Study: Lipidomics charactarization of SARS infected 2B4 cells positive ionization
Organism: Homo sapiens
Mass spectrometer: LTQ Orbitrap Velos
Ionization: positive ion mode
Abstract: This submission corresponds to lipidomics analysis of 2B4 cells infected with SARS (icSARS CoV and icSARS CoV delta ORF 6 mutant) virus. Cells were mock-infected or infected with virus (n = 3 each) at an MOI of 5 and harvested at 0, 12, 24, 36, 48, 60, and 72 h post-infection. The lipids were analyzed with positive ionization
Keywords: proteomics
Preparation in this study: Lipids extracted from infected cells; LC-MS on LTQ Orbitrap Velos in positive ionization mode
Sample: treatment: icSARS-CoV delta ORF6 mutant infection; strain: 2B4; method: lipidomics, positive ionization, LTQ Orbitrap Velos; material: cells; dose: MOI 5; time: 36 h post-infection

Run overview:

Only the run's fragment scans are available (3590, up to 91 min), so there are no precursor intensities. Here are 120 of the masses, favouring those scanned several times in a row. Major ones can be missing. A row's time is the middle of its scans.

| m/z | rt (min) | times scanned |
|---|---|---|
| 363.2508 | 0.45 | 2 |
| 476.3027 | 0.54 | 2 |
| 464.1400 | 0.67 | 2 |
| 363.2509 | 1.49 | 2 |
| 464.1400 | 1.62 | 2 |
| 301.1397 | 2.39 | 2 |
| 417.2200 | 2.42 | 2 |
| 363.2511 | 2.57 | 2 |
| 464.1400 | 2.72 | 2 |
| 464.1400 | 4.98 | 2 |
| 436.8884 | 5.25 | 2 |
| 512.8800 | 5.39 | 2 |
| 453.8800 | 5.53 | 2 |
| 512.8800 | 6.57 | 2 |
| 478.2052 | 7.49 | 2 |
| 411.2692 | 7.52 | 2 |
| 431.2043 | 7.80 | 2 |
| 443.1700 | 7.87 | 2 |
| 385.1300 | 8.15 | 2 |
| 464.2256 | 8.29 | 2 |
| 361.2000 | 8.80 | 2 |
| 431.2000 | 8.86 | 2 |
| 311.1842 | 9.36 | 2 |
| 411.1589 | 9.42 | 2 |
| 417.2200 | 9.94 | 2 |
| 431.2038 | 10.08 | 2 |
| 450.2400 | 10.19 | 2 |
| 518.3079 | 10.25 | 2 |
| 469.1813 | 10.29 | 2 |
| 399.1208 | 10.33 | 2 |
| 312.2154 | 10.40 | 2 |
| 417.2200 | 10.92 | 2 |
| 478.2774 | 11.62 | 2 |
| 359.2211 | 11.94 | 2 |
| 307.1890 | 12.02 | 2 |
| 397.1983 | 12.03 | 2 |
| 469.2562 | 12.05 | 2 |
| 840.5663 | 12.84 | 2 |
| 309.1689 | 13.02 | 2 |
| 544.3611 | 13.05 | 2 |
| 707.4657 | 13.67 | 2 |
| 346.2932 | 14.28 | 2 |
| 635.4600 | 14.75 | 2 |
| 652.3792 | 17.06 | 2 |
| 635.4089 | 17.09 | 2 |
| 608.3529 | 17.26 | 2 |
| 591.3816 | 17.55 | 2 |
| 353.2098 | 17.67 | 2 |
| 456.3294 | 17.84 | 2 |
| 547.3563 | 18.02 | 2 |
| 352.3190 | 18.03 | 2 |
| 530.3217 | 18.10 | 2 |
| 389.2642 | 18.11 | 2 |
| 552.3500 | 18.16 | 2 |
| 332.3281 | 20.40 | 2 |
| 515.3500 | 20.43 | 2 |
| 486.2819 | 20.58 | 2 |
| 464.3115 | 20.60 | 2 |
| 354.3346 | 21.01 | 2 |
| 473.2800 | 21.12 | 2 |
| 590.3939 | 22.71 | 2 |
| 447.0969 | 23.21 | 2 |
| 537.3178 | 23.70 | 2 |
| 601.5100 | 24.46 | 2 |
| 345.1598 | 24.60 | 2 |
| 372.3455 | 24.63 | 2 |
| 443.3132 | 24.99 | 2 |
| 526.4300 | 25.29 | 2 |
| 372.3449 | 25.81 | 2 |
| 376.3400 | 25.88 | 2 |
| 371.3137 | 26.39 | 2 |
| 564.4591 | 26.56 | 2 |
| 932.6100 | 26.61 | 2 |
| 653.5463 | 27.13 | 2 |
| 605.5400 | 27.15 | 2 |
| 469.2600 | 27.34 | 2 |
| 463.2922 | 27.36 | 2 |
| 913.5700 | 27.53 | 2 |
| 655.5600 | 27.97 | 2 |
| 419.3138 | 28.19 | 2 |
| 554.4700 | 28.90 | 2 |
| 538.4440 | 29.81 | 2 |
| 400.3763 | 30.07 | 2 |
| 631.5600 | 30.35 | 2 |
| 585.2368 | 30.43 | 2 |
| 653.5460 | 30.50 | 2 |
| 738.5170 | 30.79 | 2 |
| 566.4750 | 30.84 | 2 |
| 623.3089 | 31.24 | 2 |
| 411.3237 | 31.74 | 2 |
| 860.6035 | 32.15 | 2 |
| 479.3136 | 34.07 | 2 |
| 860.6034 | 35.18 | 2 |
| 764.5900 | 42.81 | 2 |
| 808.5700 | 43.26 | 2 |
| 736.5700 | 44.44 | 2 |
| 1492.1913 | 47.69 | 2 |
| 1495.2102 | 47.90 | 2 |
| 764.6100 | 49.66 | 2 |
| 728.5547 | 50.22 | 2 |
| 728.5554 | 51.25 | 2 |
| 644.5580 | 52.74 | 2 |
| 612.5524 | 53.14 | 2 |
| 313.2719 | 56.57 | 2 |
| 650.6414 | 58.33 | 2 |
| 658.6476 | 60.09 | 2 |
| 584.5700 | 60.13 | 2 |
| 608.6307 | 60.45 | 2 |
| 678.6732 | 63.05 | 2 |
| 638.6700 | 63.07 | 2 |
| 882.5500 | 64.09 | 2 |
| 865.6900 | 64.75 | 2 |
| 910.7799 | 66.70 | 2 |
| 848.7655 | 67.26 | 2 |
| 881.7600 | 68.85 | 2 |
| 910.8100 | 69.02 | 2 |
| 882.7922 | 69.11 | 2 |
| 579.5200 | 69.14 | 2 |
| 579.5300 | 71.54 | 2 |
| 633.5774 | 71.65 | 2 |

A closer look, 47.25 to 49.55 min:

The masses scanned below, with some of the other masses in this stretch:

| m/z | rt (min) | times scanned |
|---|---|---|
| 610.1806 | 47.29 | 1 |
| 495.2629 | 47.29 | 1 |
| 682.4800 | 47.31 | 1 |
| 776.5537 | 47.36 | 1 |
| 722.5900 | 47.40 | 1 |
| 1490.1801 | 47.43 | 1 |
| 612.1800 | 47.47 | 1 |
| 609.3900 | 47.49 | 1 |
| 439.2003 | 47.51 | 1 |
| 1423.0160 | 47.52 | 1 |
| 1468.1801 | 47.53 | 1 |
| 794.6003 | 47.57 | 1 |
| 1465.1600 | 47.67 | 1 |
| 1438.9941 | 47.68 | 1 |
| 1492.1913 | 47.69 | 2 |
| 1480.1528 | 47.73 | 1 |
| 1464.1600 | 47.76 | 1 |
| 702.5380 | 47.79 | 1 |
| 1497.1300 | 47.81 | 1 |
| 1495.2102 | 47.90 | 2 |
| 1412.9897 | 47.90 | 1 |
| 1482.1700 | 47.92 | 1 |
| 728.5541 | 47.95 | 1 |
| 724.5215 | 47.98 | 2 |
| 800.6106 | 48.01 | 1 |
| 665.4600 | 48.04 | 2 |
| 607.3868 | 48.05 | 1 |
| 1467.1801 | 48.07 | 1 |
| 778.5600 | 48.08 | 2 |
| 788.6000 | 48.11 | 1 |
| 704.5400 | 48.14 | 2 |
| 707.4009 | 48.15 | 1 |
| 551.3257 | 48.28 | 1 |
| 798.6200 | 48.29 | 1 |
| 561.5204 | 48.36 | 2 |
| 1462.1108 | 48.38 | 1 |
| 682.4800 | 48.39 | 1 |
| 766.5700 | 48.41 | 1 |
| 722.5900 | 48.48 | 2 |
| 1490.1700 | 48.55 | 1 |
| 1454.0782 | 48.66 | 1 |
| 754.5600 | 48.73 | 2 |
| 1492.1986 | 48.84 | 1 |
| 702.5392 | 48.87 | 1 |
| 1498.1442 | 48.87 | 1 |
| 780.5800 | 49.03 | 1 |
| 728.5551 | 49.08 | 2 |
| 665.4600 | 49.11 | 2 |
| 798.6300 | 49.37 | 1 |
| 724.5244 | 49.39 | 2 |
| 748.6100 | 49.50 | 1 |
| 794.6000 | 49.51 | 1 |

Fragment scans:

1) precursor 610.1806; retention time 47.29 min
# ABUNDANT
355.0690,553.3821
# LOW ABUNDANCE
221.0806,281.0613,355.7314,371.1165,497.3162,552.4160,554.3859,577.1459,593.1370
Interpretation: Likely siloxane background ion. A better scan would help confirm this.

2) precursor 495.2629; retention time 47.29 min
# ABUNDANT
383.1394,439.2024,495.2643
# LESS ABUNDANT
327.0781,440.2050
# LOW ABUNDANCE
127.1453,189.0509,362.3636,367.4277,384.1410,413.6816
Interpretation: Fragments: 439.2024 C26H32O4P+, 383.1394 C22H24O4P+. Likely formula C30H39O4P ([M+H]+, ion C30H40O4P+).
Chance of each structure for C30H39O4P [M+H]+: tris(4-tert-butylphenyl) phosphate, CC(C)(C)c1ccc(OP(=O)(Oc2ccc(C(C)(C)C)cc2)Oc2ccc(C(C)(C)C)cc2)cc1: 50%; Tris(tert-butylphenyl) phosphate, CC(C)(C)c1ccccc1OP(=O)(Oc1ccccc1C(C)(C)C)Oc1ccccc1C(C)(C)C: 9%; tris[4-(2-methylpropyl)phenyl] phosphate, CC(C)Cc1ccc(OP(=O)(Oc2ccc(CC(C)C)cc2)Oc2ccc(CC(C)C)cc2)cc1: 6%; none of these: 35%

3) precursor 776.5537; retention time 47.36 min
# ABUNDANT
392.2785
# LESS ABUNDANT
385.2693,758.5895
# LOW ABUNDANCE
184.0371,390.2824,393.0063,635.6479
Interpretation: Best ion formula, uncertain: C45H79NO7P+. Likely class: Glycerophospholipids. A better scan would help confirm this.

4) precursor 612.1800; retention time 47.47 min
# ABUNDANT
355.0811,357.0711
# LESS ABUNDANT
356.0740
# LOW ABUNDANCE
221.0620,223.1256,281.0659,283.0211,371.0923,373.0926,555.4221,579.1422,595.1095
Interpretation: Likely siloxane background ion. A better scan would help confirm this.

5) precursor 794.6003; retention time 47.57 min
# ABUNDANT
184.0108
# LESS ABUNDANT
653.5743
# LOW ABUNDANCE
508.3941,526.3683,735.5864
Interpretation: Best ion formula, uncertain: C46H85NO7P+. A better scan would help confirm this. Some main peaks are unassigned, so the spectrum may be mixed.

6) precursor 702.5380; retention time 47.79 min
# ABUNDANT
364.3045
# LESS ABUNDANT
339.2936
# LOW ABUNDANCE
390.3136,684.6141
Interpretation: Ion formula C39H77NO7P+; adduct and structure open. A better scan would help confirm this.

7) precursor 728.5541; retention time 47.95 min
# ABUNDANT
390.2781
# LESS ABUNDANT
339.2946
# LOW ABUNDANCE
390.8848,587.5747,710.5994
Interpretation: Ion formula C41H79NO7P+; adduct and structure open. Likely class: Glycerophospholipids. A better scan would help confirm this.

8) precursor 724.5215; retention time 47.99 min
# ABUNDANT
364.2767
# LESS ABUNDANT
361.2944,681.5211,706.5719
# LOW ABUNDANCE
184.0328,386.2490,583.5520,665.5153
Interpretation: Ion formula C41H75NO7P+; adduct and structure open. A better scan would help confirm this.

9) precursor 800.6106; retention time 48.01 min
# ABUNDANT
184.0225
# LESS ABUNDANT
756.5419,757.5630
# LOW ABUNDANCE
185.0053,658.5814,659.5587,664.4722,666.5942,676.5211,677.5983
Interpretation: Fragment formulas: 659.5587 C42H75O5+, 184.0225 C7H6NO5+. Best ion formula, uncertain: C45H87NO8P+.

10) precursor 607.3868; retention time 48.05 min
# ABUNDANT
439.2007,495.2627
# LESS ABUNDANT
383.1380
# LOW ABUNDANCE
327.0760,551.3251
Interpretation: Fragment formulas: 495.2627 C30H40O4P+, 439.2007 C26H32O4P+. Likely formula C38H55O4P ([M+H]+, ion C38H56O4P+). Likely class: Organic phosphoric acids and derivatives.
Chance of each structure for C38H55O4P [M+H]+: CC(C)(C)c1ccc(OP(=O)(Oc2ccc(C(C)(C)C)cc2C(C)(C)C)Oc2ccc(C(C)(C)C)cc2C(C)(C)C)cc1 (in silico): 16%; (2-tert-butylphenyl) bis(2,4-ditert-butylphenyl) phosphate, CC(C)(C)c1ccc(OP(=O)(Oc2ccccc2C(C)(C)C)Oc2ccc(C(C)(C)C)cc2C(C)(C)C)c(C(C)(C)C)c1: 4%; none of these: 80%

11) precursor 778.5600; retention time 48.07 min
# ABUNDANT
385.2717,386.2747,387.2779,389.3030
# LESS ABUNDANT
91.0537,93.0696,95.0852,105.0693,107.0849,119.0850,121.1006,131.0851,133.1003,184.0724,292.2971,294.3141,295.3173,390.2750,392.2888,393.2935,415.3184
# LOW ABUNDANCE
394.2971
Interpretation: Small ions: 131.0851 C10H11+, 119.0850 C9H11+, 95.0852 C7H11+, 93.0696 C7H9+, 91.0537 C7H7+. Possible markers: 91.0537 (benzyl or tropylium).

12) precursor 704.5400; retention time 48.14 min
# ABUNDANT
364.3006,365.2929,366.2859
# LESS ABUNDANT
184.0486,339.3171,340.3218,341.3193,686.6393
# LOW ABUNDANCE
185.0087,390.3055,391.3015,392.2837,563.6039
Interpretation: Best ion formula, uncertain: C42H74NO7+. A better scan would help confirm this.

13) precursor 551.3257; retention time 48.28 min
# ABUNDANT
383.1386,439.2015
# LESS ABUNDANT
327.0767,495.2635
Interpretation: Precursor loses C4H8 to 495.2635. Fragments: 439.2015 C26H32O4P+, 383.1386 C22H24O4P+, 327.0767 C18H16O4P+. [M+H]+ of C34H47O4P; a weak lead is bis(2,4-ditert-butylphenyl) phenyl phosphate, CC(C)(C)c1ccc(OP(=O)(Oc2ccccc2)Oc2ccc(C(C)(C)C)cc2C(C)(C)C)c(C(C)(C)C)c1 or something close to it.
Chance of each structure for C34H47O4P [M+H]+: bis(2,4-ditert-butylphenyl) phenyl phosphate, CC(C)(C)c1ccc(OP(=O)(Oc2ccccc2)Oc2ccc(C(C)(C)C)cc2C(C)(C)C)c(C(C)(C)C)c1: 34%; none of these: 66%

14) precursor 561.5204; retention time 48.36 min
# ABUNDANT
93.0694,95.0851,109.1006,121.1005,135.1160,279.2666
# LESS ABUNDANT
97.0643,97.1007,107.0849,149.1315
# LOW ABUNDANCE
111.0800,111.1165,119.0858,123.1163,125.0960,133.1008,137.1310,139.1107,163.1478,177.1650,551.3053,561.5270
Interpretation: Fragment formulas: 279.2666 C19H35O+, 121.1005 C9H13+, 109.1006 C8H13+, 95.0851 C7H11+. Likely formula C37H68O3 ([M+H]+, ion C37H69O3+).

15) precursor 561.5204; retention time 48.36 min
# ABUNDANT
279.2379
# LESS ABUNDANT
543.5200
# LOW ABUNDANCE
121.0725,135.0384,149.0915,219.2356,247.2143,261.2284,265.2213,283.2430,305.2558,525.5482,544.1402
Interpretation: Best ion formula, uncertain: C37H69O3+. A better scan would help confirm this. Some main peaks are unassigned, so the spectrum may be mixed.

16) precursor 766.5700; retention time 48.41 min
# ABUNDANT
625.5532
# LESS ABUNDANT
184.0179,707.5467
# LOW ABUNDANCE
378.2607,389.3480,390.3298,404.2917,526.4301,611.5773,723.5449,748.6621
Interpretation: Precursor loses C2H8NO4P to 625.5532. Best ion formula, uncertain: C44H81NO7P+. Likely class: Glycerophospholipids. A better scan would help confirm this.

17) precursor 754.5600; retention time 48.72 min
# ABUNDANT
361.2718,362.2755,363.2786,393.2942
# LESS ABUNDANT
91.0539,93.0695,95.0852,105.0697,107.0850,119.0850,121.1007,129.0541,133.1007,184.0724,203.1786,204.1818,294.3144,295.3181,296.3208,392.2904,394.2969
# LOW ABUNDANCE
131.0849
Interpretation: Small ions: 133.1007 C10H13+, 129.0541 C6H9O3+, 119.0850 C9H11+, 95.0852 C7H11+, 91.0539 C7H7+. Possible markers: 91.0539 (benzyl or tropylium).

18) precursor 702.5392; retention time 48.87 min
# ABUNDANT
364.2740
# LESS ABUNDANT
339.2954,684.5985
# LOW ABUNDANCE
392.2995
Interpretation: Best ion formula, uncertain: C39H77NO7P+. Likely class: Glycerophospholipids.

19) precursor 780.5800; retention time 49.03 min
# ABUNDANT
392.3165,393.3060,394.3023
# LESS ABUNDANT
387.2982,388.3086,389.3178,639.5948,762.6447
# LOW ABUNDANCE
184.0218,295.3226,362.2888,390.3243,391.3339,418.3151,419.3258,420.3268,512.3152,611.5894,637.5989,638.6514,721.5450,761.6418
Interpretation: Best ion formula, uncertain: C45H81NO7P+. The selected precursor is its M+2 isotope peak.

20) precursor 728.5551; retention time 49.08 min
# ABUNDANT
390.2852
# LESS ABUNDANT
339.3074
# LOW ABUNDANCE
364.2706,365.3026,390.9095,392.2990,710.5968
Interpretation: Best ion formula, uncertain: C41H79NO7P+.

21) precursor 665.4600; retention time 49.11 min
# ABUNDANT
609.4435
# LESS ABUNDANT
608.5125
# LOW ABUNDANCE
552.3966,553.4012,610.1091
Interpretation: Best ion formula, uncertain: C42H64O4P+. The selected precursor is its M+2 isotope peak.

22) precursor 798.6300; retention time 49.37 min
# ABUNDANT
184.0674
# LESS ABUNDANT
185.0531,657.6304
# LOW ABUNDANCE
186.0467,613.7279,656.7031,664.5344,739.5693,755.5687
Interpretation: Best ion formula, uncertain: C46H89NO7P+. A better scan would help confirm this. Some main peaks are unassigned, so the spectrum may be mixed.

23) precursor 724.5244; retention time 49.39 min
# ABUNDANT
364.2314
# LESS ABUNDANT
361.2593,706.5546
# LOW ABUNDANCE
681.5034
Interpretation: Best ion formula, uncertain: C41H75NO7P+. A better scan would help confirm this.

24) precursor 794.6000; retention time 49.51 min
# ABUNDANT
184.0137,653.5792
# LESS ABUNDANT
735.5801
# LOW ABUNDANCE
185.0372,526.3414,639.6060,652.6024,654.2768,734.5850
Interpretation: Best ion formula, uncertain: C46H85NO7P+. A better scan would help confirm this.

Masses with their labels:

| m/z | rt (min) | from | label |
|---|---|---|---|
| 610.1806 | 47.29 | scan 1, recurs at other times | probably a siloxane background ion (perhaps background, or a peak's tail) |
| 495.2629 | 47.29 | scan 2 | probably C30H39O4P [M+H]+ |
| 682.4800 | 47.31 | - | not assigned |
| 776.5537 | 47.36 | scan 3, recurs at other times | tentatively C45H79NO7P+ (perhaps background, or a peak's tail) |
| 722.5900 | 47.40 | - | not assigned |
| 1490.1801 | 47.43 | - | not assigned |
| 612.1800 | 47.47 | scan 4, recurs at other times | probably a siloxane background ion (perhaps background, or a peak's tail) |
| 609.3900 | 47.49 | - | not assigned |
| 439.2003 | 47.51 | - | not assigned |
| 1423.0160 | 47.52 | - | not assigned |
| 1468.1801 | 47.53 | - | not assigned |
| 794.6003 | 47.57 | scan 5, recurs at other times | tentatively C46H85NO7P+ (the spectrum may be mixed) (perhaps background, or a peak's tail) |
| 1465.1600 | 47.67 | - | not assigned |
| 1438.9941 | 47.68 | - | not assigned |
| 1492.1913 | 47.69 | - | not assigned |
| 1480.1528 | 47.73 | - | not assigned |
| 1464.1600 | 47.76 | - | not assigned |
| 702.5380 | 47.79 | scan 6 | probably C39H77NO7P+ |
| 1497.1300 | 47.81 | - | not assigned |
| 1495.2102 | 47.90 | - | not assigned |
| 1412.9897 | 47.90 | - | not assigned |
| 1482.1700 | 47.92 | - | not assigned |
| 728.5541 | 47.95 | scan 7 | probably C41H79NO7P+ |
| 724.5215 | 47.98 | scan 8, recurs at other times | probably C41H75NO7P+ (perhaps background, or a peak's tail) |
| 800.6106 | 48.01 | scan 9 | tentatively C45H87NO8P+ |
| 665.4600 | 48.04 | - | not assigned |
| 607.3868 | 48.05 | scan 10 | probably C38H55O4P [M+H]+ |
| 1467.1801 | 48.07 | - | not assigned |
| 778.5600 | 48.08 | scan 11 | not assigned |
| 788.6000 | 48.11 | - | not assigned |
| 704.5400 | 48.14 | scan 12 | tentatively C42H74NO7+ |
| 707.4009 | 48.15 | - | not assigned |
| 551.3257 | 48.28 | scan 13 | tentatively bis(2,4-ditert-butylphenyl) phenyl phosphate or an isomer, C34H47O4P [M+H]+, usually a lab contaminant |
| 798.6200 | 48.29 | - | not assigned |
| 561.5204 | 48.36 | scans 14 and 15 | probably C37H68O3 [M+H]+ |
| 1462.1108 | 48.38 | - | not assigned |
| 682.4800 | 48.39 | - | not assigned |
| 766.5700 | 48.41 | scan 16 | tentatively C44H81NO7P+ |
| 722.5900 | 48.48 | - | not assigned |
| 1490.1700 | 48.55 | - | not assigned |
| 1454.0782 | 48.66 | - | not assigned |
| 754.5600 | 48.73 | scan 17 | not assigned |
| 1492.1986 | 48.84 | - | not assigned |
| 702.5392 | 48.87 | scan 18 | tentatively C39H77NO7P+ |
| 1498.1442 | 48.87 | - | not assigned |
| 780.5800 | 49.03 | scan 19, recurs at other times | perhaps an isotope peak of C45H81NO7P+ (perhaps background, or a peak's tail) |
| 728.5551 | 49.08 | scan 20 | tentatively C41H79NO7P+ |
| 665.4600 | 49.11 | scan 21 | perhaps an isotope peak of C42H64O4P+ |
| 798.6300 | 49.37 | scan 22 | tentatively C46H89NO7P+ (the spectrum may be mixed) |
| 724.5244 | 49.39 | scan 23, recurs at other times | tentatively C41H75NO7P+ (perhaps background, or a peak's tail) |
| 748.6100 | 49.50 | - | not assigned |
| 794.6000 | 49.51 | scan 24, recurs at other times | tentatively C46H85NO7P+ (perhaps background, or a peak's tail) |